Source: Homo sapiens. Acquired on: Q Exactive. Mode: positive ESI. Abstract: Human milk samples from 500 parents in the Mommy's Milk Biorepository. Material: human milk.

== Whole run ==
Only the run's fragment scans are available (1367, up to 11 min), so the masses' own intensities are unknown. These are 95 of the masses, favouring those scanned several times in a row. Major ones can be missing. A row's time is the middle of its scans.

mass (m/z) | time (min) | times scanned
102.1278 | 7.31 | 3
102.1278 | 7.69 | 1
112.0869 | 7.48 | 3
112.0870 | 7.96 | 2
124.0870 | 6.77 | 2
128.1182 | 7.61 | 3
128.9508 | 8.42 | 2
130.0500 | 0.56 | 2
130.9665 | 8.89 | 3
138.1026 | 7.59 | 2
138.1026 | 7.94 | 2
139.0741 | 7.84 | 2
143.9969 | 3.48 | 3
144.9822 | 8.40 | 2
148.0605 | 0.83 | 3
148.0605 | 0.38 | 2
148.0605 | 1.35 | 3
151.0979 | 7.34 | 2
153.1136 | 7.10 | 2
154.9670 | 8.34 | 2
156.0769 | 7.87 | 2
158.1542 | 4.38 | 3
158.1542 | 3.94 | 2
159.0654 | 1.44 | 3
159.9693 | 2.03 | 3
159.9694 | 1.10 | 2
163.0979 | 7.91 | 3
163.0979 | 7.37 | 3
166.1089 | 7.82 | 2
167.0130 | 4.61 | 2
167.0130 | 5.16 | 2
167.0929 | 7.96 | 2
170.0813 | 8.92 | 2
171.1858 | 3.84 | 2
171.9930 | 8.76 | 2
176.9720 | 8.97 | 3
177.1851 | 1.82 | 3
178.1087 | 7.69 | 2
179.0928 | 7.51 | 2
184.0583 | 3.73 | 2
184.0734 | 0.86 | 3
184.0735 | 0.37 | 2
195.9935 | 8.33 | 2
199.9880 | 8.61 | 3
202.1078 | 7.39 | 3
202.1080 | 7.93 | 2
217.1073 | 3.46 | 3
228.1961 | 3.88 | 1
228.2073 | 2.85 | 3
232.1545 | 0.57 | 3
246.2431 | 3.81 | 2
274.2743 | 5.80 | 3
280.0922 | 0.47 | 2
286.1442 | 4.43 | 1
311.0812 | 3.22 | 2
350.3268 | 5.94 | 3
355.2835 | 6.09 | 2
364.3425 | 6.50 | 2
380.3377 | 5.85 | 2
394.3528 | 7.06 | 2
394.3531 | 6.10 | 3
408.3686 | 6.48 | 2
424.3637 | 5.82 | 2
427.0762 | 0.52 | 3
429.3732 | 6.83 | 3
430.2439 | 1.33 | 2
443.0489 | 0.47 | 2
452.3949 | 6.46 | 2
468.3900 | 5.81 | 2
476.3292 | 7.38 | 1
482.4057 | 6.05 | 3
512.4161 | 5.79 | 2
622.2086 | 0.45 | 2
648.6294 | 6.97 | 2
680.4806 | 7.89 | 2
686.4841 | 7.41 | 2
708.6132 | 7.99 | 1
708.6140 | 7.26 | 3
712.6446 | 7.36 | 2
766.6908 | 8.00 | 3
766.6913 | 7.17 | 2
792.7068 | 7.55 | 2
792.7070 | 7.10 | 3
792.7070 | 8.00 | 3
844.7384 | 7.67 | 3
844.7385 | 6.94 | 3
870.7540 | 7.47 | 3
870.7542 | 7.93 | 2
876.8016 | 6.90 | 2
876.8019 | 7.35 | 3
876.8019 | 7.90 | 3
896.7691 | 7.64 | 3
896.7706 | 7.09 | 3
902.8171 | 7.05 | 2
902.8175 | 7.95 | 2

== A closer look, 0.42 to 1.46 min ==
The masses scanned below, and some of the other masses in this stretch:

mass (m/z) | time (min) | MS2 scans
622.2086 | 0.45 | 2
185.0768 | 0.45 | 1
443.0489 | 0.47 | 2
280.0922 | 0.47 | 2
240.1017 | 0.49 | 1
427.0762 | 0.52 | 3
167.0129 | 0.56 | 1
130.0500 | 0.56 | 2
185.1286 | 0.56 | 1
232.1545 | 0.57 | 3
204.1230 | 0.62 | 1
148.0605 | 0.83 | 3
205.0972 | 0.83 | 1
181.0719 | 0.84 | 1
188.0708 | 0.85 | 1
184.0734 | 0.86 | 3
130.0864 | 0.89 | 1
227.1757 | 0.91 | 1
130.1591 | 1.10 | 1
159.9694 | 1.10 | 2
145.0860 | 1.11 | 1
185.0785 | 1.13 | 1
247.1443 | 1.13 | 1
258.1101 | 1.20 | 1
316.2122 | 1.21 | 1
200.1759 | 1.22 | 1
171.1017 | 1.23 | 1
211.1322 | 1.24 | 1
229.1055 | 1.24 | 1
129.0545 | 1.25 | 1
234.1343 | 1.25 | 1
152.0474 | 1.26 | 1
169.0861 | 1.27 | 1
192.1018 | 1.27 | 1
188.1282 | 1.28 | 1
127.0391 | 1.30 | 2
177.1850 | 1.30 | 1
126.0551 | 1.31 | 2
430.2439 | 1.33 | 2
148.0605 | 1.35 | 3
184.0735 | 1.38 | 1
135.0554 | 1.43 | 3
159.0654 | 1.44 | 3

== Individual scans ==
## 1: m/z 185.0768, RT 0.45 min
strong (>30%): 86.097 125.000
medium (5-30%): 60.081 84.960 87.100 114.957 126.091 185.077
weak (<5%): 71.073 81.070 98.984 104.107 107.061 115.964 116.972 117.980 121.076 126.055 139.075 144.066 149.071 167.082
The ion is C5H15NO4P+. What was isolated is the M+1 isotope of that ion. (p = 0.97)

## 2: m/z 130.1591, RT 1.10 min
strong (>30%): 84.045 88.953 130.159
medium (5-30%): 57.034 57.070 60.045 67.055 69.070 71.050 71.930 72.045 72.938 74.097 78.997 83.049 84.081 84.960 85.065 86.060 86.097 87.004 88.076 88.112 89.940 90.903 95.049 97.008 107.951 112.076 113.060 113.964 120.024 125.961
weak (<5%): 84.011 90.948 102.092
The ion is C8H20N+. This scan alone may not settle the call. Some main peaks are unassigned, so the spectrum may be mixed.

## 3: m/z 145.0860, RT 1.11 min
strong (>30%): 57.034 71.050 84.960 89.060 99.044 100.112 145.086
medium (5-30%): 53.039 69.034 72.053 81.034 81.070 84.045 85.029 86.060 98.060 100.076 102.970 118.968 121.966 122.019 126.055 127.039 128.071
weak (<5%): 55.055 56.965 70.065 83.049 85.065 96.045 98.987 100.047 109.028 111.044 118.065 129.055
C7H13O3+; most likely C7H12O3 as [M+H]+. No structure assigned. (p = 0.76).
Assigned peaks: m/z 53.039 C4H5+ (C3H8O3 lost); m/z 57.034 C3H5O+ (C4H8O2 lost); m/z 69.034 C4H5O+ (C3H8O2 lost); m/z 71.050 C4H7O+ (C3H6O2 lost); m/z 81.034 C5H5O+; m/z 81.070 C6H9+ (CH2O2 + H2O lost); m/z 83.049 C5H7O+ (C2H6O2 lost); m/z 85.029 C4H5O2+ (C3H8O lost); m/z 85.065 C5H9O+ (C2H4O2 lost); m/z 89.060 C4H9O2+ (C3H4O lost); m/z 99.044 C5H7O2+ (C2H6O lost); m/z 145.086 precursor

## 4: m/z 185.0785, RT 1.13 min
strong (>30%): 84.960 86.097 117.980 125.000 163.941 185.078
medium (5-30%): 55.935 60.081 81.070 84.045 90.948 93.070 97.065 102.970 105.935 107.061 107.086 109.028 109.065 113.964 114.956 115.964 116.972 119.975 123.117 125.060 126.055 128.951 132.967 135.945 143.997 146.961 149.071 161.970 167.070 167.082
Fragments with one fitting formula: 126.055 C6H8NO2+, 109.028 C6H5O2+, 107.061 C6H7N2+.

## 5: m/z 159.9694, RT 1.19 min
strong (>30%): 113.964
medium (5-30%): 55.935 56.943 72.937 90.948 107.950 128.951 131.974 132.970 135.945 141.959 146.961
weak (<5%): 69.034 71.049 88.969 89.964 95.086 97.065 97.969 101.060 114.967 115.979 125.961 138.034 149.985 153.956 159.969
Likely inorganic or metal-containing ion. (p = 0.80)

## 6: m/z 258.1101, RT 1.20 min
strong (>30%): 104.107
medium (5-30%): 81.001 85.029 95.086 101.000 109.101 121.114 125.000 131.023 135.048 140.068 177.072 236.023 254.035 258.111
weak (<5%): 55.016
The ion is C8H21NO6P+. This scan alone may not settle the call. (p = 0.90).
Assigned peaks: m/z 85.029 C4H5O2+; m/z 95.086 C7H11+; m/z 101.000 H6O4P+; m/z 104.107 C5H14NO+; m/z 109.101 C8H13+; m/z 125.000 C2H6O4P+; m/z 258.111 precursor

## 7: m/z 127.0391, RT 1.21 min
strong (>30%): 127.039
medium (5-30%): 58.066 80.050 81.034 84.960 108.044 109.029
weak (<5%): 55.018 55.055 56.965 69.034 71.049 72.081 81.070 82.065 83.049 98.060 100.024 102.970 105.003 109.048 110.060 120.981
The ion is C6H7O3+.

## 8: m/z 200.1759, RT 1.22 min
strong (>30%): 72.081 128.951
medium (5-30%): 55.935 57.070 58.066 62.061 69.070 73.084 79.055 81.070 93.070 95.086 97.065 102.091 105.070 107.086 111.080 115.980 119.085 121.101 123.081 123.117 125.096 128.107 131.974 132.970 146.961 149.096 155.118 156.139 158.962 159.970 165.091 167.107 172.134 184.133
Best ion formula, uncertain: C10H22N3O+. (p = 0.78).
Assigned peaks: m/z 57.070 C4H9+; m/z 58.066 C3H8N+; m/z 62.061 C2H8NO+; m/z 69.070 C5H9+; m/z 72.081 C4H10N+; m/z 79.055 C6H7+; m/z 81.070 C6H9+; m/z 93.070 C7H9+; m/z 95.086 C7H11+; m/z 97.065 C6H9O+; m/z 102.091 C5H12NO+ (C5H10N2 lost); m/z 105.070 C8H9+; m/z 107.086 C8H11+; m/z 111.080 C7H11O+ (C3H11N3 lost); m/z 121.101 C9H13+; m/z 123.117 C9H15+ (CH7N3O lost); m/z 125.096 C8H13O+ (C2H9N3 lost); m/z 128.107 C7H14NO+ (C3H8N2 lost); m/z 155.118 C8H15N2O+ (C2H7N lost); m/z 156.139 C9H18NO+ (CH4N2 lost)

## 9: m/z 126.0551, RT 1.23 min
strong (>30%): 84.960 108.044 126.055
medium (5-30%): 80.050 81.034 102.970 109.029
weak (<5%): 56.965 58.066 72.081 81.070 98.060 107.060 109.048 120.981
C6H8NO2+; most likely C6H7NO2 as [M+H]+. No structure assigned. (p = 0.96).
Assigned peaks: m/z 80.050 C5H6N+ (CH2O2 lost); m/z 81.034 C5H5O+ (CH3NO lost); m/z 108.044 C6H6NO+ (H2O lost); m/z 109.029 C6H5O2+ (NH3 lost); m/z 126.055 precursor
Ranked candidates for C6H7NO2 [M+H]+: 4-aminobenzene-1,3-diol, Nc1ccc(O)cc1O 0.11; 4-Aminocatechol, Nc1ccc(O)c(O)c1 0.11; 3-aminobenzene-1,2-diol, Nc1cccc(O)c1O 0.07; 2-aminobenzene-1,3-diol, Nc1c(O)cccc1O 0.05; aminohydroquinone, Nc1cc(O)ccc1O 0.04; none of these 0.62

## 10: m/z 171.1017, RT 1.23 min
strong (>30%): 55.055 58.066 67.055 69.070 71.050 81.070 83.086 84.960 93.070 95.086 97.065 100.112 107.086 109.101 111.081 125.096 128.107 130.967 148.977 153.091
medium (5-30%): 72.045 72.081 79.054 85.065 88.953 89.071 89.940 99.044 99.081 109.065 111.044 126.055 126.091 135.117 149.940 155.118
The ion is C9H15O3+. (p = 1.00).
Assigned peaks: m/z 55.055 C4H7+; m/z 67.055 C5H7+; m/z 69.070 C5H9+; m/z 71.050 C4H7O+; m/z 79.054 C6H7+ (C3H8O3 lost); m/z 81.070 C6H9+ (C3H6O3 lost); m/z 83.086 C6H11+ (C3H4O3 lost); m/z 85.065 C5H9O+ (C4H6O2 lost); m/z 93.070 C7H9+ (C2H6O3 lost); m/z 95.086 C7H11+ (C2H4O3 lost); m/z 97.065 C6H9O+ (C3H6O2 lost); m/z 99.044 C5H7O2+ (C4H8O lost); m/z 99.081 C6H11O+ (C3H4O2 lost); m/z 107.086 C8H11+ (CH2O2 + H2O lost); m/z 109.065 C7H9O+ (C2H6O2 lost); m/z 109.101 C8H13+ (CH2O3 lost); m/z 111.044 C6H7O2+ (C3H8O lost); m/z 111.081 C7H11O+ (C2H4O2 lost); m/z 125.096 C8H13O+ (CH2O2 lost); m/z 153.091 C9H13O2+ (H2O lost)

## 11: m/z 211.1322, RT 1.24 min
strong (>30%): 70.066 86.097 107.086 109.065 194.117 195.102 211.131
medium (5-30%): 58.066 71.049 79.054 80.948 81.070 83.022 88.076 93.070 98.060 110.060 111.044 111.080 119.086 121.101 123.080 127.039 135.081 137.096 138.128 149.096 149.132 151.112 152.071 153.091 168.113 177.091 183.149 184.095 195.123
Neutral losses: C2H4O2 to 151.112. Fragments with one fitting formula: 168.113 C8H14N3O+, 153.091 C9H13O2+, 152.071 C8H10NO2+, 151.112 C10H15O+, 149.132 C11H17+, 149.096 C10H13O+, 138.128 C9H16N+, 137.096 C9H13O+, 135.081 C9H11O+, 127.039 C6H7O3+, 123.080 C8H11O+, 121.101 C9H13+, 119.086 C9H11+, 111.080 C7H11O+, 111.044 C6H7O2+, 109.065 C7H9O+, 107.086 C8H11+, 93.070 C7H9+, 88.076 C4H10NO+, 86.097 C5H12N+, 81.070 C6H9+, 79.054 C6H7+, 71.049 C4H7O+. Often a marker: 86.097 (leucine or isoleucine immonium); isomers are possible.

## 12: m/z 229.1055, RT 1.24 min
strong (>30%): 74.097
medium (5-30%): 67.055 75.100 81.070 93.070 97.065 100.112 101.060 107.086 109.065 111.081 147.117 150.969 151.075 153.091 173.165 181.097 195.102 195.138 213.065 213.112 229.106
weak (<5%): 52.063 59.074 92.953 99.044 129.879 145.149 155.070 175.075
Fragments with one fitting formula: 153.091 C9H13O2+, 111.081 C7H11O+, 109.065 C7H9O+, 107.086 C8H11+, 101.060 C5H9O2+, 97.065 C6H9O+, 93.070 C7H9+, 81.070 C6H9+, 74.097 C4H12N+, 67.055 C5H7+.

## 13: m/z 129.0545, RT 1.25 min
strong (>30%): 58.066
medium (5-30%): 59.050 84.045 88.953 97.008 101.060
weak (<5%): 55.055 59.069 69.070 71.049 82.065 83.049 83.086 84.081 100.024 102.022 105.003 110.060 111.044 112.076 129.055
Best ion formula, uncertain: C6H9O3+. Some main peaks are unassigned, so the spectrum may be mixed.

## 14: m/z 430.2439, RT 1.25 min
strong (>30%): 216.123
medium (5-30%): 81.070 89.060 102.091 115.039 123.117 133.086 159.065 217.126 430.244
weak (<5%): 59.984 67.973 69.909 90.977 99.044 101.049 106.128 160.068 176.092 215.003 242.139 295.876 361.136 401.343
Likely COC(=O)CCC(=O)OCCN1C(C)(C)CC(OC(=O)CCC(=O)OC)CC1(C)C (C21H35NO8, [M+H]+). (p = 0.76).
Assigned peaks: m/z 81.070 C6H9+; m/z 89.060 C4H9O2+ (piece *CCC(=O)OC); m/z 99.044 C5H7O2+; m/z 102.091 C5H12NO+; m/z 115.039 C5H7O3+ (piece *C(=O)CCC(=O)OC); m/z 123.117 C9H15+; m/z 133.086 C6H13O3+; m/z 159.065 C7H11O4+ (piece *CCOC(=O)CCC(=O)OC); m/z 216.123 C10H18NO4+; m/z 242.139 C12H20NO4+; m/z 430.244 precursor
Ranked candidates for C21H35NO8 [M+H]+: COC(=O)CCC(=O)OCCN1C(C)(C)CC(OC(=O)CCC(=O)OC)CC1(C)C 0.76; none of these 0.24

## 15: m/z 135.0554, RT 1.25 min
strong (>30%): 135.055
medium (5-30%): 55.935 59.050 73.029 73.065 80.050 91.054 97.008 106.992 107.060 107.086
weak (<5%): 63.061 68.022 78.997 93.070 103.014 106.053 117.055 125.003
The ion is C7H7N2O+.

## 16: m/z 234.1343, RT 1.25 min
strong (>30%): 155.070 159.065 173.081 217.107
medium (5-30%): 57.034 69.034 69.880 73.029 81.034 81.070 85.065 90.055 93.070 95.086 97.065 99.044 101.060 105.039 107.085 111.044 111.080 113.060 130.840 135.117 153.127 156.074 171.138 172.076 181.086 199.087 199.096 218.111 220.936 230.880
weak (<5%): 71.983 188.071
C10H20NO5+; most likely C10H16O5 as [M+NH4]+. No structure assigned. This scan alone may not settle the call. (p = 0.72).
Assigned peaks: m/z 57.034 C3H5O+; m/z 69.034 C4H5O+; m/z 73.029 C3H5O2+; m/z 81.034 C5H5O+; m/z 81.070 C6H9+; m/z 85.065 C5H9O+; m/z 93.070 C7H9+; m/z 95.086 C7H11+; m/z 97.065 C6H9O+; m/z 99.044 C5H7O2+; m/z 101.060 C5H9O2+; m/z 107.085 C8H11+; m/z 111.044 C6H7O2+; m/z 111.080 C7H11O+; m/z 113.060 C6H9O2+; m/z 155.070 C8H11O3+; m/z 159.065 C7H11O4+ (C3H9NO lost); m/z 173.081 C8H13O4+ (C2H7NO lost); m/z 181.086 C10H13O3+ (2 H2O + NH3 lost); m/z 199.096 C10H15O4+ (H2O + NH3 lost); m/z 217.107 C10H17O5+ (NH3 lost)

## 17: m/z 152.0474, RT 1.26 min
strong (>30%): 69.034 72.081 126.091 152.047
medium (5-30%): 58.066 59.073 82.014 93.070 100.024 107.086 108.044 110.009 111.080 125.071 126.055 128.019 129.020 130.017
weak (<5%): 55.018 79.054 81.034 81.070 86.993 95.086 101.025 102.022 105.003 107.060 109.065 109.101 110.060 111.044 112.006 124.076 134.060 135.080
Best ion formula, uncertain: C6H11KNO+. Another ion of the same compound would help confirm this. (p = 0.85).
Assigned peaks: m/z 55.018 C3H3O+ (C3H8KN lost); m/z 58.066 C3H8N+ (C3H3KO lost); m/z 69.034 C4H5O+ (C2H6KN lost); m/z 72.081 C4H10N+ (C2HKO lost); m/z 152.047 precursor

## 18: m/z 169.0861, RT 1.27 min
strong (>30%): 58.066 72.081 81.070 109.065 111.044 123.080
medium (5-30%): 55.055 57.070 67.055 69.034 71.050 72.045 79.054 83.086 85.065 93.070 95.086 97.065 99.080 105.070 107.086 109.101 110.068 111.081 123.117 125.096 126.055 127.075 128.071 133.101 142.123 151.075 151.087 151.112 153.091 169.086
C9H13O3+; most likely C9H12O3 as [M+H]+. No structure assigned. (p = 0.90).
Assigned peaks: m/z 55.055 C4H7+; m/z 57.070 C4H9+; m/z 67.055 C5H7+; m/z 69.034 C4H5O+; m/z 71.050 C4H7O+ (C5H6O2 lost); m/z 79.054 C6H7+ (C3H6O3 lost); m/z 81.070 C6H9+ (C3H4O3 lost); m/z 83.086 C6H11+ (C3H2O3 lost); m/z 85.065 C5H9O+ (C4H4O2 lost); m/z 93.070 C7H9+ (C2H4O3 lost); m/z 95.086 C7H11+ (C2H2O3 lost); m/z 97.065 C6H9O+ (C3H4O2 lost); m/z 99.080 C6H11O+ (C3H2O2 lost); m/z 105.070 C8H9+ (CH2O2 + H2O lost); m/z 107.086 C8H11+ (CH2O3 lost); m/z 109.065 C7H9O+ (C2H4O2 lost); m/z 111.044 C6H7O2+ (C3H6O lost); m/z 111.081 C7H11O+ (C2H2O2 lost); m/z 123.080 C8H11O+ (CH2O2 lost); m/z 125.096 C8H13O+ (CO2 lost); m/z 127.075 C7H11O2+ (C2H2O lost); m/z 151.075 C9H11O2+ (H2O lost); m/z 169.086 precursor

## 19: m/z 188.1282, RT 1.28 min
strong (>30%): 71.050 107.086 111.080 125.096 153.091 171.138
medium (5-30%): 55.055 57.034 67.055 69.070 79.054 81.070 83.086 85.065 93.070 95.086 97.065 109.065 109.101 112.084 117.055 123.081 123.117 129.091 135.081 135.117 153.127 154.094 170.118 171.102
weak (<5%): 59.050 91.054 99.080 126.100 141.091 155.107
C9H18NO3+; most likely C9H14O3 as [M+NH4]+. No structure assigned. (p = 0.90).
Assigned peaks: m/z 55.055 C4H7+; m/z 57.034 C3H5O+; m/z 67.055 C5H7+; m/z 69.070 C5H9+; m/z 71.050 C4H7O+; m/z 79.054 C6H7+; m/z 81.070 C6H9+; m/z 83.086 C6H11+; m/z 85.065 C5H9O+; m/z 91.054 C7H7+; m/z 93.070 C7H9+; m/z 95.086 C7H11+ (C2H7NO3 lost); m/z 97.065 C6H9O+ (C3H9NO2 lost); m/z 107.086 C8H11+; m/z 109.065 C7H9O+; m/z 109.101 C8H13+ (CH5NO3 lost); m/z 111.080 C7H11O+ (C2H7NO2 lost); m/z 117.055 C5H9O3+ (C4H9N lost); m/z 123.081 C8H11O+; m/z 125.096 C8H13O+ (CH5NO2 lost); m/z 129.091 C7H13O2+ (C2H5NO lost); m/z 135.081 C9H11O+ (2 H2O + NH3 lost); m/z 153.091 C9H13O2+ (H2O + NH3 lost); m/z 170.118 C9H16NO2+ (H2O lost); m/z 171.102 C9H15O3+ (NH3 lost)

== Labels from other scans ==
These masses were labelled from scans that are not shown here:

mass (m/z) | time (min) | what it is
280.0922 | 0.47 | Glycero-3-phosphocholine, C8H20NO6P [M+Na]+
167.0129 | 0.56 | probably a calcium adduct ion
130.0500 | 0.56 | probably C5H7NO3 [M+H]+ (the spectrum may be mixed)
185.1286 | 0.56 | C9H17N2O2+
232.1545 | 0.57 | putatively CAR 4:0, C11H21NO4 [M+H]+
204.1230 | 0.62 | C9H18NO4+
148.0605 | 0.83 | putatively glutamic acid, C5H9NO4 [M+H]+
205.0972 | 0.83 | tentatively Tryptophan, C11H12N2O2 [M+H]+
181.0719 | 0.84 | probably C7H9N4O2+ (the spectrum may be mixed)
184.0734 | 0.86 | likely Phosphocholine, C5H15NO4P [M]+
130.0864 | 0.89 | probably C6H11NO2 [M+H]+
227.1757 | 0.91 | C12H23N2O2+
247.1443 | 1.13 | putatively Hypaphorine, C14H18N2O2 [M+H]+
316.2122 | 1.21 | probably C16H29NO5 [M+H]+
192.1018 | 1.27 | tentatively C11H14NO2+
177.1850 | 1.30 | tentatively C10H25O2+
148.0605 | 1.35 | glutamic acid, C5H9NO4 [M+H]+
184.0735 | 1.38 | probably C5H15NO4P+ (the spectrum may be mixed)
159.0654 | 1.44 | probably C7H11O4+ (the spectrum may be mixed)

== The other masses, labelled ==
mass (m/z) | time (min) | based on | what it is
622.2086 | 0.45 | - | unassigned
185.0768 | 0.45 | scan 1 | perhaps an isotope peak of C5H15NO4P+
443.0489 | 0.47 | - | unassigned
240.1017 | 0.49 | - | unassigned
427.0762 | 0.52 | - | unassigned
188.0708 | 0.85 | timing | probably [M+H-NH3]+ of the molecule that gives 205.0972 (tentatively Tryptophan)
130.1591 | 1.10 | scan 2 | probably C8H20N+ (the spectrum may be mixed)
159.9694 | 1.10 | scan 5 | probably an inorganic or metal-containing ion
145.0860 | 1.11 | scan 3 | probably C7H12O3 [M+H]+
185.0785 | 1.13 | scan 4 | unassigned
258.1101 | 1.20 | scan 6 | probably C8H21NO6P+
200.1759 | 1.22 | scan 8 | tentatively C10H22N3O+
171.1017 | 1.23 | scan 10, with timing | probably [M+H]+ of the molecule that gives 188.1282 (C9H14O3)
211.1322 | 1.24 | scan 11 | unassigned
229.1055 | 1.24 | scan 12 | unassigned
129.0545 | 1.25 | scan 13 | tentatively C6H9O3+ (the spectrum may be mixed)
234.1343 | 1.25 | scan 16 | probably C10H16O5 [M+NH4]+
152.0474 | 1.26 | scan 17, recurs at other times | tentatively C6H11KNO+ (perhaps background, or a peak's tail)
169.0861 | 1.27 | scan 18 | probably C9H12O3 [M+H]+
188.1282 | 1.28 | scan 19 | probably C9H14O3 [M+NH4]+
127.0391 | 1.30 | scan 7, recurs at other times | probably C6H7O3+ (perhaps background, or a peak's tail)
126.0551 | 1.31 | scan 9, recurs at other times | probably C6H7NO2 [M+H]+ (perhaps background, or a peak's tail)
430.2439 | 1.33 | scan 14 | likely COC(=O)CCC(=O)OCCN1C(C)(C)CC(OC(=O)CCC(=O)OC)CC1(C)C, C21H35NO8 [M+H]+, usually a lab contaminant
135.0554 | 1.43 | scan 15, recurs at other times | probably C7H7N2O+ (perhaps background, or a peak's tail)

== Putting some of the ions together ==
- At 0.83 min, 2 masses probably come from one molecule, tentatively Tryptophan (C11H12N2O2): 205.0972 [M+H]+ and 188.0708 [M+H-NH3]+.
- At 1.28 min, 2 masses probably come from one molecule, C9H14O3: 188.1282 [M+NH4]+ and 171.1017 [M+H]+.